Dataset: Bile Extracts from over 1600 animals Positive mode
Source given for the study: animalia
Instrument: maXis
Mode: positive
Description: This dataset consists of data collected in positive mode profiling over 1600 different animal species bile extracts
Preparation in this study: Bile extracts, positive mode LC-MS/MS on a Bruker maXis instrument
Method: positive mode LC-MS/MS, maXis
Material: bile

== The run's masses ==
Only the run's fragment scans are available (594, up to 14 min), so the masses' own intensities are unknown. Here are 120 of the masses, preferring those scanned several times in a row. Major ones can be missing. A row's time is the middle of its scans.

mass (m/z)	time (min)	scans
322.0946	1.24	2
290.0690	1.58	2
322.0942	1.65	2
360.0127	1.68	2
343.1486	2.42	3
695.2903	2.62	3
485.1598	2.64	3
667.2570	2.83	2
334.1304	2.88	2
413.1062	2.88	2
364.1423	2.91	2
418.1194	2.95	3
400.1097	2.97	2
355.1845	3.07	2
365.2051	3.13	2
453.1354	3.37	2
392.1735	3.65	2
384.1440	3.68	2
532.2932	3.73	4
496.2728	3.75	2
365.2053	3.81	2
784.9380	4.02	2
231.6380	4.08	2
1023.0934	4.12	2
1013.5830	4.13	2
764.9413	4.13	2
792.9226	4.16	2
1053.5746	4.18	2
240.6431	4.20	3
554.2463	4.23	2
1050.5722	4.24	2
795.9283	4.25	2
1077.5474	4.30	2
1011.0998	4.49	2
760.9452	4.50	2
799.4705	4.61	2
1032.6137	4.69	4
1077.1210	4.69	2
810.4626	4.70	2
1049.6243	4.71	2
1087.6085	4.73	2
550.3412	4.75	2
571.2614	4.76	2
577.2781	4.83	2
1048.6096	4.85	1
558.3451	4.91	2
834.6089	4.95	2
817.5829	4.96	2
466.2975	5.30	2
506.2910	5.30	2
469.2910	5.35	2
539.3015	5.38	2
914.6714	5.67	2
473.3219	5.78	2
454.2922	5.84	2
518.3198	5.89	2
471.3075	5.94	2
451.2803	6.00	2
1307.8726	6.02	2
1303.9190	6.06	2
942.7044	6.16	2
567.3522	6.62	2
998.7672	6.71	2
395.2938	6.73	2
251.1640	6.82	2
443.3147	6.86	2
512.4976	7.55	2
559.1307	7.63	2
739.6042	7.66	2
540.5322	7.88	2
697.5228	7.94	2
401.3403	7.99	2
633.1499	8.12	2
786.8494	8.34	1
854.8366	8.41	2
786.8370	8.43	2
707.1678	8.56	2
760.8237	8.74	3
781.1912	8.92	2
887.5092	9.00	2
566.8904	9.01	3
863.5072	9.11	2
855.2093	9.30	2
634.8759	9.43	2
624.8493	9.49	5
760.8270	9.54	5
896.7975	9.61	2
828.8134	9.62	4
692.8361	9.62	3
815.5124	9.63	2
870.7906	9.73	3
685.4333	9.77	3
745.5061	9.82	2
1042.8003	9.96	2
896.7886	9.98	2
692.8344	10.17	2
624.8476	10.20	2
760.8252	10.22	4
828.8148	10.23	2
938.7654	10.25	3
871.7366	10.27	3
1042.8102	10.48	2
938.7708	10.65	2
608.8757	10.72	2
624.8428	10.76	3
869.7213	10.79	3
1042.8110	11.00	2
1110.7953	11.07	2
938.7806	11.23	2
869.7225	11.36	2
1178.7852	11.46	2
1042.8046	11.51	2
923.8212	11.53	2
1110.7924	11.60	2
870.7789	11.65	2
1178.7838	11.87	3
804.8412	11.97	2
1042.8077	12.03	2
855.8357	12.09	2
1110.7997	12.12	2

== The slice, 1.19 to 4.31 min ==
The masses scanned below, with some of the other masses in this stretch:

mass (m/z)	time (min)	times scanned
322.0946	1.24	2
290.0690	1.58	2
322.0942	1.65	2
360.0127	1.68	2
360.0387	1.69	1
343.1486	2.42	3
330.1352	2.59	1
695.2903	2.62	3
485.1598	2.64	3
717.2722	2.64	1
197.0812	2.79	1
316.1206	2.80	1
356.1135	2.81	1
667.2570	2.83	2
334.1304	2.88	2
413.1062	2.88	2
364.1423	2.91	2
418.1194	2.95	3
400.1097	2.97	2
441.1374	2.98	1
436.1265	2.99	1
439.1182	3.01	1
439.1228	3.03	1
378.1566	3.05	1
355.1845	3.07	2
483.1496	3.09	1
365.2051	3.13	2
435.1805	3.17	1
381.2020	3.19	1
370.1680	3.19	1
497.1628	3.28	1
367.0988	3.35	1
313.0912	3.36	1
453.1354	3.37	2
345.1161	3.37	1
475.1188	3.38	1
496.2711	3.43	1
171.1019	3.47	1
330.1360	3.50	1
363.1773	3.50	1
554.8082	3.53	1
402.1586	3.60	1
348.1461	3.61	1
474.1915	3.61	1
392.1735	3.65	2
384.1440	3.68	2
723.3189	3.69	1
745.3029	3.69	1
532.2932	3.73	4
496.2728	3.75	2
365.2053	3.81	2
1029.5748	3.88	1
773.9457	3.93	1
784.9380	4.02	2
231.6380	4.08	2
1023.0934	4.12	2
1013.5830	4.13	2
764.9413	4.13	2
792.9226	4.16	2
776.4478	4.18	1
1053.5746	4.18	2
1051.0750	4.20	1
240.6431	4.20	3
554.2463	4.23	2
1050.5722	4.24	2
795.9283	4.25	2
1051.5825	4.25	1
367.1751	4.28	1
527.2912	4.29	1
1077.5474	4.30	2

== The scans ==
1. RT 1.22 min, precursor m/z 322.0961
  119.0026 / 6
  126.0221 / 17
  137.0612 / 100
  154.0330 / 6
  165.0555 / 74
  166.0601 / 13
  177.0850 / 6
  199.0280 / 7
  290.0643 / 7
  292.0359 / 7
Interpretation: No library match. No formula scored well.

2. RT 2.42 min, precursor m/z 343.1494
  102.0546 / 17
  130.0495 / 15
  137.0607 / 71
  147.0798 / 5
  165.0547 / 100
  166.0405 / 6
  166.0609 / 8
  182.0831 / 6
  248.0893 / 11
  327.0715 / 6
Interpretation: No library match. No formula scored well. Small ions: 130.0495 C5H8NO3+, 102.0546 C4H8NO2+.

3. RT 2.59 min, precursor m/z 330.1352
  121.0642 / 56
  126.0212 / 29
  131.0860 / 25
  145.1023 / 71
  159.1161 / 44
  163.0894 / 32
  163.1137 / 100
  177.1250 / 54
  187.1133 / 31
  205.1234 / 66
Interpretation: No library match. No formula scored well. Small ions: 159.1161 C12H15+, 131.0860 C10H11+.

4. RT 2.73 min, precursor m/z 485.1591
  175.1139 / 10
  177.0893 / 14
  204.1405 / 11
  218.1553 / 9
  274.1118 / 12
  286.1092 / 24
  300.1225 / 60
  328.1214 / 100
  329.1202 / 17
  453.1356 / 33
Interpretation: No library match. Candidate ion formulas, none certain: C22H30KN4O4S+ 0.56; C25H24F3N4OS+ 0.17. Top candidate: [M+K]+ of C22H30N4O4S. Assuming C22H30KN4O4S+: assigned product ions: 453.1356 C21H26KN4O3S+, 328.1214 C19H19KN3+, 300.1225 C17H18NO4+, 286.1092 C13H20NO4S+, 204.1405 C10H22NOS+, 175.1139 C9H19OS+.

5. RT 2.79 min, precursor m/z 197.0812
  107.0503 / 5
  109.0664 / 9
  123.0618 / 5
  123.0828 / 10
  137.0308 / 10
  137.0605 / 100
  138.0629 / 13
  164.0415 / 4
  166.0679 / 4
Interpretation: Best ion formula, uncertain: C10H13O4+. This spectrum alone may not be enough to confirm it.
Fragment ions: m/z 137.0605 C8H9O2+ loss of C2H4O2

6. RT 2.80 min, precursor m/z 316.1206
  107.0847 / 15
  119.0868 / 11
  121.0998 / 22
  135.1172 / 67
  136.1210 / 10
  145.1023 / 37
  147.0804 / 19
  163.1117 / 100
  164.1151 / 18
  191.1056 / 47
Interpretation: Best ion formula, uncertain: C14H22NO5S+.
Fragment ions: m/z 191.1056 C12H15O2+ loss of C2H7NO3S; m/z 163.1117 C11H15O+ loss of C3H7NO4S; m/z 147.0804 C10H11O+ loss of C4H11NO4S; m/z 135.1172 C10H15+ loss of C4H7NO5S; m/z 107.0847 C8H11+

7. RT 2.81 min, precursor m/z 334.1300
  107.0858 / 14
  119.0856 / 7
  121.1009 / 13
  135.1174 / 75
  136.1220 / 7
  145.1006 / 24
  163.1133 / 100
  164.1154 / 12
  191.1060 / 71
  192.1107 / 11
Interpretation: Best ion formula, uncertain: C14H24NO6S+.
Fragment ions: m/z 191.1060 C12H15O2+; m/z 145.1006 C11H13+; m/z 135.1174 C10H15+ loss of C4H9NO6S; m/z 121.1009 C9H13+; m/z 119.0856 C9H11+; m/z 107.0858 C8H11+

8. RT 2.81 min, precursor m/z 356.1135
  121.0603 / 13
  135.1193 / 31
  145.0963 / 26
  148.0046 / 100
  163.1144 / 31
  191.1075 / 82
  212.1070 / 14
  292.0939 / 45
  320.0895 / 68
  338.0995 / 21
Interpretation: Best ion formula, uncertain: C14H23NNaO6S+. This ion alone may not settle the call.
Fragment ions: m/z 212.1070 C9H19NNaOS+ loss of C5H4O5; m/z 191.1075 C12H15O2+; m/z 163.1144 C8H19OS+ loss of C6H4NNaO5; m/z 148.0046 C2H7NNaO3S+

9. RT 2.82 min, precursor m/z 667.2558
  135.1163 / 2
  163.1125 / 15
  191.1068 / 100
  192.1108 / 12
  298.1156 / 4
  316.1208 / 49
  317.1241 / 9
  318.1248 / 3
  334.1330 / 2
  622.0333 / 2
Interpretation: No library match. Candidate ion formulas, none certain: C30H44NaO15+ 0.09. Small ions: 163.1125 C11H15O+.

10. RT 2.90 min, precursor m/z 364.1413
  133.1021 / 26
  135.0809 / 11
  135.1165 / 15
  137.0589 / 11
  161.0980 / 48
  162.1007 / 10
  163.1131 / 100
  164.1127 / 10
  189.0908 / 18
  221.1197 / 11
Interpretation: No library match. No formula scored well. Small ions: 135.1165 C10H15+, 135.0809 C9H11O+.

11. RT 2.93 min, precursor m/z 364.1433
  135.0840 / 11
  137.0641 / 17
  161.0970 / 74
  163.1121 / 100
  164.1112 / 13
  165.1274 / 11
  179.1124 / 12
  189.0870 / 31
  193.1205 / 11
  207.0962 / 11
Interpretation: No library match. No formula scored well. Small ions: 163.1121 C11H15O+.

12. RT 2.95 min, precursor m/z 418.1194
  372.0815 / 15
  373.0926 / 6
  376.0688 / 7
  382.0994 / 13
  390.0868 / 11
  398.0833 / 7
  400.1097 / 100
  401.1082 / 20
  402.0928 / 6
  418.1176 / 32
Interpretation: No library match. No formula scored well. Neutral losses: H2O to 400.1097, C2H4 to 390.0868, 2 H2O to 382.0994.

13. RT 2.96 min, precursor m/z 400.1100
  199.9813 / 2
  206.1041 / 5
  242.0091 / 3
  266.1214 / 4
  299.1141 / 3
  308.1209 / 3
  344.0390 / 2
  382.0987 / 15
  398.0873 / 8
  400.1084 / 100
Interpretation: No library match. No formula scored well. Neutral losses: H2O to 382.0987.

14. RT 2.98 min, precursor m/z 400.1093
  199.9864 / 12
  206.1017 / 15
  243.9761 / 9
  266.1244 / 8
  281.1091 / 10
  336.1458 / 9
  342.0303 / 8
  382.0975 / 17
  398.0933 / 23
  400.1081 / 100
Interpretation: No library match. No formula scored well. Neutral losses: H2O to 382.0975.

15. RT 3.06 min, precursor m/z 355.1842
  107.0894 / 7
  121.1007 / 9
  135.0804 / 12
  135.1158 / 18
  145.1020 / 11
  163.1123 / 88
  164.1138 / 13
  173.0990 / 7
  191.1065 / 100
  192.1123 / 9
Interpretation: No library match. No formula scored well. Small ions: 163.1123 C11H15O+, 145.1020 C11H13+, 121.1007 C9H13+.

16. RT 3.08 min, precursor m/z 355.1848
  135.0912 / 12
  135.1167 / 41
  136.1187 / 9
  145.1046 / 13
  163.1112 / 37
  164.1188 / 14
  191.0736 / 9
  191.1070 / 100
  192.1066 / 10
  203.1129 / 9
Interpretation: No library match. No formula scored well. Small ions: 135.1167 C10H15+, 135.0912 C8H11N2+.

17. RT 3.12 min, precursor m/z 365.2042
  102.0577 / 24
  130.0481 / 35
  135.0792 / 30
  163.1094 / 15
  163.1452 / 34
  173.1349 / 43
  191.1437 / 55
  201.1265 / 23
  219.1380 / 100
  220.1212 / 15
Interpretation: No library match. No formula scored well.

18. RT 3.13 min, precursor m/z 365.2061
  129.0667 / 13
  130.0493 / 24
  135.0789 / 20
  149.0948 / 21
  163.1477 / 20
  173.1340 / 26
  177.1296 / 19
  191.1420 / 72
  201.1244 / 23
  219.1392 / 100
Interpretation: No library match. No formula scored well. Small ions: 163.1477 C12H19+, 130.0493 C5H8NO3+.

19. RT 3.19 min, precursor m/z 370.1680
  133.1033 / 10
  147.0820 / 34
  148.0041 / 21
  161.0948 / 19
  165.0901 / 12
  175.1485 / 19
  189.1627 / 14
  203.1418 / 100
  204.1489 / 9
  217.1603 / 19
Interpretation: Best ion formula, uncertain: C18H28NO5S+.
Fragment ions: m/z 217.1603 C12H25OS+ loss of C6H3NO4; m/z 203.1418 C14H19O+ loss of C4H9NO4S; m/z 189.1627 C14H21+ loss of C4H7NO5S; m/z 175.1485 C13H19+ loss of C5H9NO5S; m/z 165.0901 C10H13O2+; m/z 161.0948 C11H13O+; m/z 133.1033 C7H17S+

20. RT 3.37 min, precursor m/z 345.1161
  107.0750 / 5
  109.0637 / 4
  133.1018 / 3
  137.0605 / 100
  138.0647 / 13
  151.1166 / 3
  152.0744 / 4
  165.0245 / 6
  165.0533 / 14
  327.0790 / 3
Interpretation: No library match. No formula scored well. Neutral losses: C6H12O6 to 165.0533. Small ions: 137.0605 C8H9O2+.

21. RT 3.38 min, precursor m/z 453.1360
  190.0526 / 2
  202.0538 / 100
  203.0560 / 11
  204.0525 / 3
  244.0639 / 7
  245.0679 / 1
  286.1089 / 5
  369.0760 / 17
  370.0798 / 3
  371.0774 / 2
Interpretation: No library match. No formula scored well.

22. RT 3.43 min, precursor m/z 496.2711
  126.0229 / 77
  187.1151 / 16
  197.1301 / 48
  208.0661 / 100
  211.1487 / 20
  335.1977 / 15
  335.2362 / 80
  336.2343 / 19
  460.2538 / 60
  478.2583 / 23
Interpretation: Ion formula C26H42NO6S+; adduct and structure open.

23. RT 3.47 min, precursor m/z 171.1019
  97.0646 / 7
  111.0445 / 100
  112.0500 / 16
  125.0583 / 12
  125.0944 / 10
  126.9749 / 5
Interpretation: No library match. Candidate ion formulas, none certain: C9H15O3+ 0.63. Assuming C9H15O3+: fragment formulas: 111.0445 C6H7O2+, 97.0646 C6H9O+.

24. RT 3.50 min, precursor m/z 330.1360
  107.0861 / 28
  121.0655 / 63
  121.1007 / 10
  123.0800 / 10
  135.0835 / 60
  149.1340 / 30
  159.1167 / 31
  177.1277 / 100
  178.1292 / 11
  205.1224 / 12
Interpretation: Best ion formula, uncertain: C15H24NO5S+.
Fragment ions: m/z 205.1224 C13H17O2+ loss of C2H7NO3S; m/z 177.1277 C12H17O+ loss of C3H7NO4S; m/z 159.1167 C12H15+ loss of C3H9NO5S; m/z 135.0835 C6H15OS+ loss of C9H9NO4; m/z 123.0800 C8H11O+; m/z 121.1007 C9H13+; m/z 121.0655 C8H9O+; m/z 107.0861 C8H11+

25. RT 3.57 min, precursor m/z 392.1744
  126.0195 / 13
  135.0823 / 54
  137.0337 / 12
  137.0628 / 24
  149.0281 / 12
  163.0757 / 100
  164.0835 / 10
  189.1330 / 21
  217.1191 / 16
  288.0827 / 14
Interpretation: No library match. No formula scored well.

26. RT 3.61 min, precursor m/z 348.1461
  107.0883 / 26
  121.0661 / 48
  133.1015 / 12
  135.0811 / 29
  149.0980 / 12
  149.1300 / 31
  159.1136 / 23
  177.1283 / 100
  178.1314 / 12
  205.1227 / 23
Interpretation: Best ion formula, uncertain: C15H26NO6S+.
Fragment ions: m/z 205.1227 C13H17O2+; m/z 177.1283 C12H17O+ loss of C3H9NO5S; m/z 135.0811 C9H11O+; m/z 133.1015 C10H13+

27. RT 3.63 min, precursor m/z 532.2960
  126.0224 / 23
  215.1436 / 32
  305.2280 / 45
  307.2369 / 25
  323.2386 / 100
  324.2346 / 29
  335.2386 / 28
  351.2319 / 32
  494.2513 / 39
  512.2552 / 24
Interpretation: Ion C26H46NO8S+, likely [M+H]+ of C26H45NO8S; structure open. This scan alone may not settle the call.
Chance of each structure for C26H45NO8S [M+H]+: CC(CCC(=O)NCCS(=O)(=O)O)C1CCC2C3C(O)CC4C(O)C(O)CCC4(C)C3CC(O)C12C: 0.04; CC(CCC(=O)NCCS(=O)(=O)O)C1CCC2C3C(O)C(O)C4CC(O)CCC4(C)C3CC(O)C12C (in silico): 0.03; CC(CCC(=O)NCCS(=O)(=O)O)C1CCC2(O)C3C(O)CC4CC(O)CC(O)C4(C)C3CCC12C: 0.03; none of these: 0.90
Fragment ions: m/z 351.2319 C24H31O2+; m/z 324.2346 C19H34NOS+; m/z 323.2386 C20H35OS+; m/z 305.2280 C20H33S+; m/z 215.1436 C15H19O+; m/z 126.0224 C2H8NO3S+

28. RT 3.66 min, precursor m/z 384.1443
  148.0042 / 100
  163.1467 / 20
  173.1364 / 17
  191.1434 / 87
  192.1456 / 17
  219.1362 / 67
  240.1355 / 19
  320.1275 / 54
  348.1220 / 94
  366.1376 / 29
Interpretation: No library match. No formula scored well. Neutral losses: 2 H2O to 348.1220, CH2O2 + H2O to 320.1275.

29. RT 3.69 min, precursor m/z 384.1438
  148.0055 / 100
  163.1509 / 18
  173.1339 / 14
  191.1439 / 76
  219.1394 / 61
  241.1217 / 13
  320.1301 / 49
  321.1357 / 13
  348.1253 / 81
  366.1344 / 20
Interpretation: Best ion formula, uncertain: C16H27NNaO6S+. This ion alone may not settle the call.
Fragment ions: m/z 366.1344 C16H25NNaO5S+ loss of H2O; m/z 320.1301 C15H23NNaO3S+ loss of CH2O2 + H2O; m/z 241.1217 C11H22NaO2S+ loss of C5H5NO4; m/z 191.1439 C13H19O+ loss of C3H8NNaO5S; m/z 148.0055 C4H6NO3S+

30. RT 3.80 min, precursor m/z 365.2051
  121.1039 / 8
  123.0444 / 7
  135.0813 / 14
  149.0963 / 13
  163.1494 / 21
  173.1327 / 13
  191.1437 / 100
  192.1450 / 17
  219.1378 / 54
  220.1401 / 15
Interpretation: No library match. No formula scored well. Small ions: 173.1327 C13H17+, 149.0963 C10H13O+, 135.0813 C9H11O+, 123.0444 C7H7O2+.

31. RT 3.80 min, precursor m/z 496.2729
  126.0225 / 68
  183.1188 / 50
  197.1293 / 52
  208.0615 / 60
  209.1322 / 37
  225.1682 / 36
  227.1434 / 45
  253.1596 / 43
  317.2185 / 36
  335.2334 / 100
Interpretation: Ion formula C26H42NO6S+; adduct and structure open. Likely class: Steroids and steroid derivatives.
Fragment ions: m/z 253.1596 C18H21O+; m/z 227.1434 C16H19O+; m/z 225.1682 C14H25S+; m/z 209.1322 C16H17+; m/z 208.0615 C10H10NO4+; m/z 183.1188 C11H19S+; m/z 126.0225 C2H8NO3S+

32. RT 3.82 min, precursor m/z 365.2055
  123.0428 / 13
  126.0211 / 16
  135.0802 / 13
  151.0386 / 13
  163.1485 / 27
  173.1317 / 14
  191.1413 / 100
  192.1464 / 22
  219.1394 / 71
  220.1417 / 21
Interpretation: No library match. No formula scored well. Small ions: 173.1317 C13H17+, 163.1485 C12H19+.

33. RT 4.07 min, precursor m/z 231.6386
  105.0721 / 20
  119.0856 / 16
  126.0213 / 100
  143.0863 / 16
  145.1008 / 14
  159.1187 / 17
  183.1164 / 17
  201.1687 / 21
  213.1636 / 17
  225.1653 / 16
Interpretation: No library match. No formula scored well.

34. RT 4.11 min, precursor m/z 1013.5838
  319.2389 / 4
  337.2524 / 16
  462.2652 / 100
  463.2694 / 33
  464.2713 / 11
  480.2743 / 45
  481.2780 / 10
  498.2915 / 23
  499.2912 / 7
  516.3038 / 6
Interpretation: Best ion formula, uncertain: C52H89N2O13S2+. This ion alone may not settle the call.

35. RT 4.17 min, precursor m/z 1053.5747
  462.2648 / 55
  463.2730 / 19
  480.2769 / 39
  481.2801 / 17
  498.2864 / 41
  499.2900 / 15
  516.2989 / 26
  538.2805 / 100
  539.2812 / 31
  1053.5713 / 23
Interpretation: Ion formula C52H90N2NaO14S2+; adduct and structure open. Likely class: Steroids and steroid derivatives.

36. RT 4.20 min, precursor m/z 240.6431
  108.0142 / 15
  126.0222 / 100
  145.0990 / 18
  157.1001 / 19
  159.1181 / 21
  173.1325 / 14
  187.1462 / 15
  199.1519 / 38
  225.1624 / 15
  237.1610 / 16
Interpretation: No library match. No formula scored well.

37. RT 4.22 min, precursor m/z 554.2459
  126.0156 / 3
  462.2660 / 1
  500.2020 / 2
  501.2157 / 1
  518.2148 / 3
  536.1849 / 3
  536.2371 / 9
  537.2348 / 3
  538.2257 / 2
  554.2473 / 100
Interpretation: Best ion formula, uncertain: C29H36N3O8+. This scan alone may not settle the call.

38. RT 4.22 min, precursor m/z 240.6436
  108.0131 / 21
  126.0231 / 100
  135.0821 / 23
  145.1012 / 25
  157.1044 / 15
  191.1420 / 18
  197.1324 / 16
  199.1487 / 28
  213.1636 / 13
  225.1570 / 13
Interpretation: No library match. No formula scored well.

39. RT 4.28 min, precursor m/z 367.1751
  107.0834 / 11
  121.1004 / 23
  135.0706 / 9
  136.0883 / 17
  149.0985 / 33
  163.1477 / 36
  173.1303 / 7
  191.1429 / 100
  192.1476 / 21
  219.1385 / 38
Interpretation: Ion C19H27O7+, likely [M+H]+ of C19H26O7; structure open.
Fragment ions: m/z 219.1385 C14H19O2+ loss of C5H8O5; m/z 191.1429 C13H19O+ loss of C6H8O6; m/z 163.1477 C12H19+; m/z 136.0883 C9H12O+•; m/z 121.1004 C9H13+

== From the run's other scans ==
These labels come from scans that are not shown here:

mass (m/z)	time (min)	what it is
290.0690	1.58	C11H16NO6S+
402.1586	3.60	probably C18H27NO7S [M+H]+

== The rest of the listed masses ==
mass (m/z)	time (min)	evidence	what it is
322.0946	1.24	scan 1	no label
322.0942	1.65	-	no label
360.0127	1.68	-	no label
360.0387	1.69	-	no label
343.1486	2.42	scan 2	no label
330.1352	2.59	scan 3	no label
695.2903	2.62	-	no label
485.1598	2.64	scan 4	no label
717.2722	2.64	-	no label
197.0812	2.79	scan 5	tentatively C10H13O4+
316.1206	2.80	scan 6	tentatively C14H22NO5S+
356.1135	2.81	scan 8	tentatively C14H23NNaO6S+
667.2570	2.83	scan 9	no label
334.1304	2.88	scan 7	tentatively C14H24NO6S+
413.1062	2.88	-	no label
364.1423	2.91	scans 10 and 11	no label
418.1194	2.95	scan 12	no label
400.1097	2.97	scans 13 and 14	no label
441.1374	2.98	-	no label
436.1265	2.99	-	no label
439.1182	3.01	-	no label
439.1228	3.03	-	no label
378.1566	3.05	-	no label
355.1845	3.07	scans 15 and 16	no label
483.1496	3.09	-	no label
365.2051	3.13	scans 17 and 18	no label
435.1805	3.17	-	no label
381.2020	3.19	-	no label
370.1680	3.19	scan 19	tentatively C18H28NO5S+
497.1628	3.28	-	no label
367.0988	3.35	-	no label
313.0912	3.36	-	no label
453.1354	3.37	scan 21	no label
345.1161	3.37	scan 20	no label
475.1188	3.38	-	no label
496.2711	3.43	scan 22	probably C26H42NO6S+
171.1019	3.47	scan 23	no label
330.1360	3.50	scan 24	tentatively C15H24NO5S+
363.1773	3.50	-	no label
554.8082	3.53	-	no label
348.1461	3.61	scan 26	tentatively C15H26NO6S+
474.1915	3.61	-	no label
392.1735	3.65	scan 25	no label
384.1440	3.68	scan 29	tentatively C16H27NNaO6S+
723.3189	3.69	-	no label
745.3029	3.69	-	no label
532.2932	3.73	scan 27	probably C26H45NO8S [M+H]+
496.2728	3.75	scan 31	C26H42NO6S+
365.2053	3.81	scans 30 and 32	no label
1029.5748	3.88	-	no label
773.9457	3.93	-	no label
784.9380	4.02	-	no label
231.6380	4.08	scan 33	no label
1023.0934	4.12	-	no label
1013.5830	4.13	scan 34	tentatively C52H89N2O13S2+
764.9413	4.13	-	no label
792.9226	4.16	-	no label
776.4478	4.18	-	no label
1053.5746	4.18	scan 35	C52H90N2NaO14S2+
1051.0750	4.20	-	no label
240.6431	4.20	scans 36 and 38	no label
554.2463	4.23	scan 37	tentatively C29H36N3O8+
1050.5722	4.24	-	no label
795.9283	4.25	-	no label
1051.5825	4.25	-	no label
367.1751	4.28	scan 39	probably C19H26O7 [M+H]+
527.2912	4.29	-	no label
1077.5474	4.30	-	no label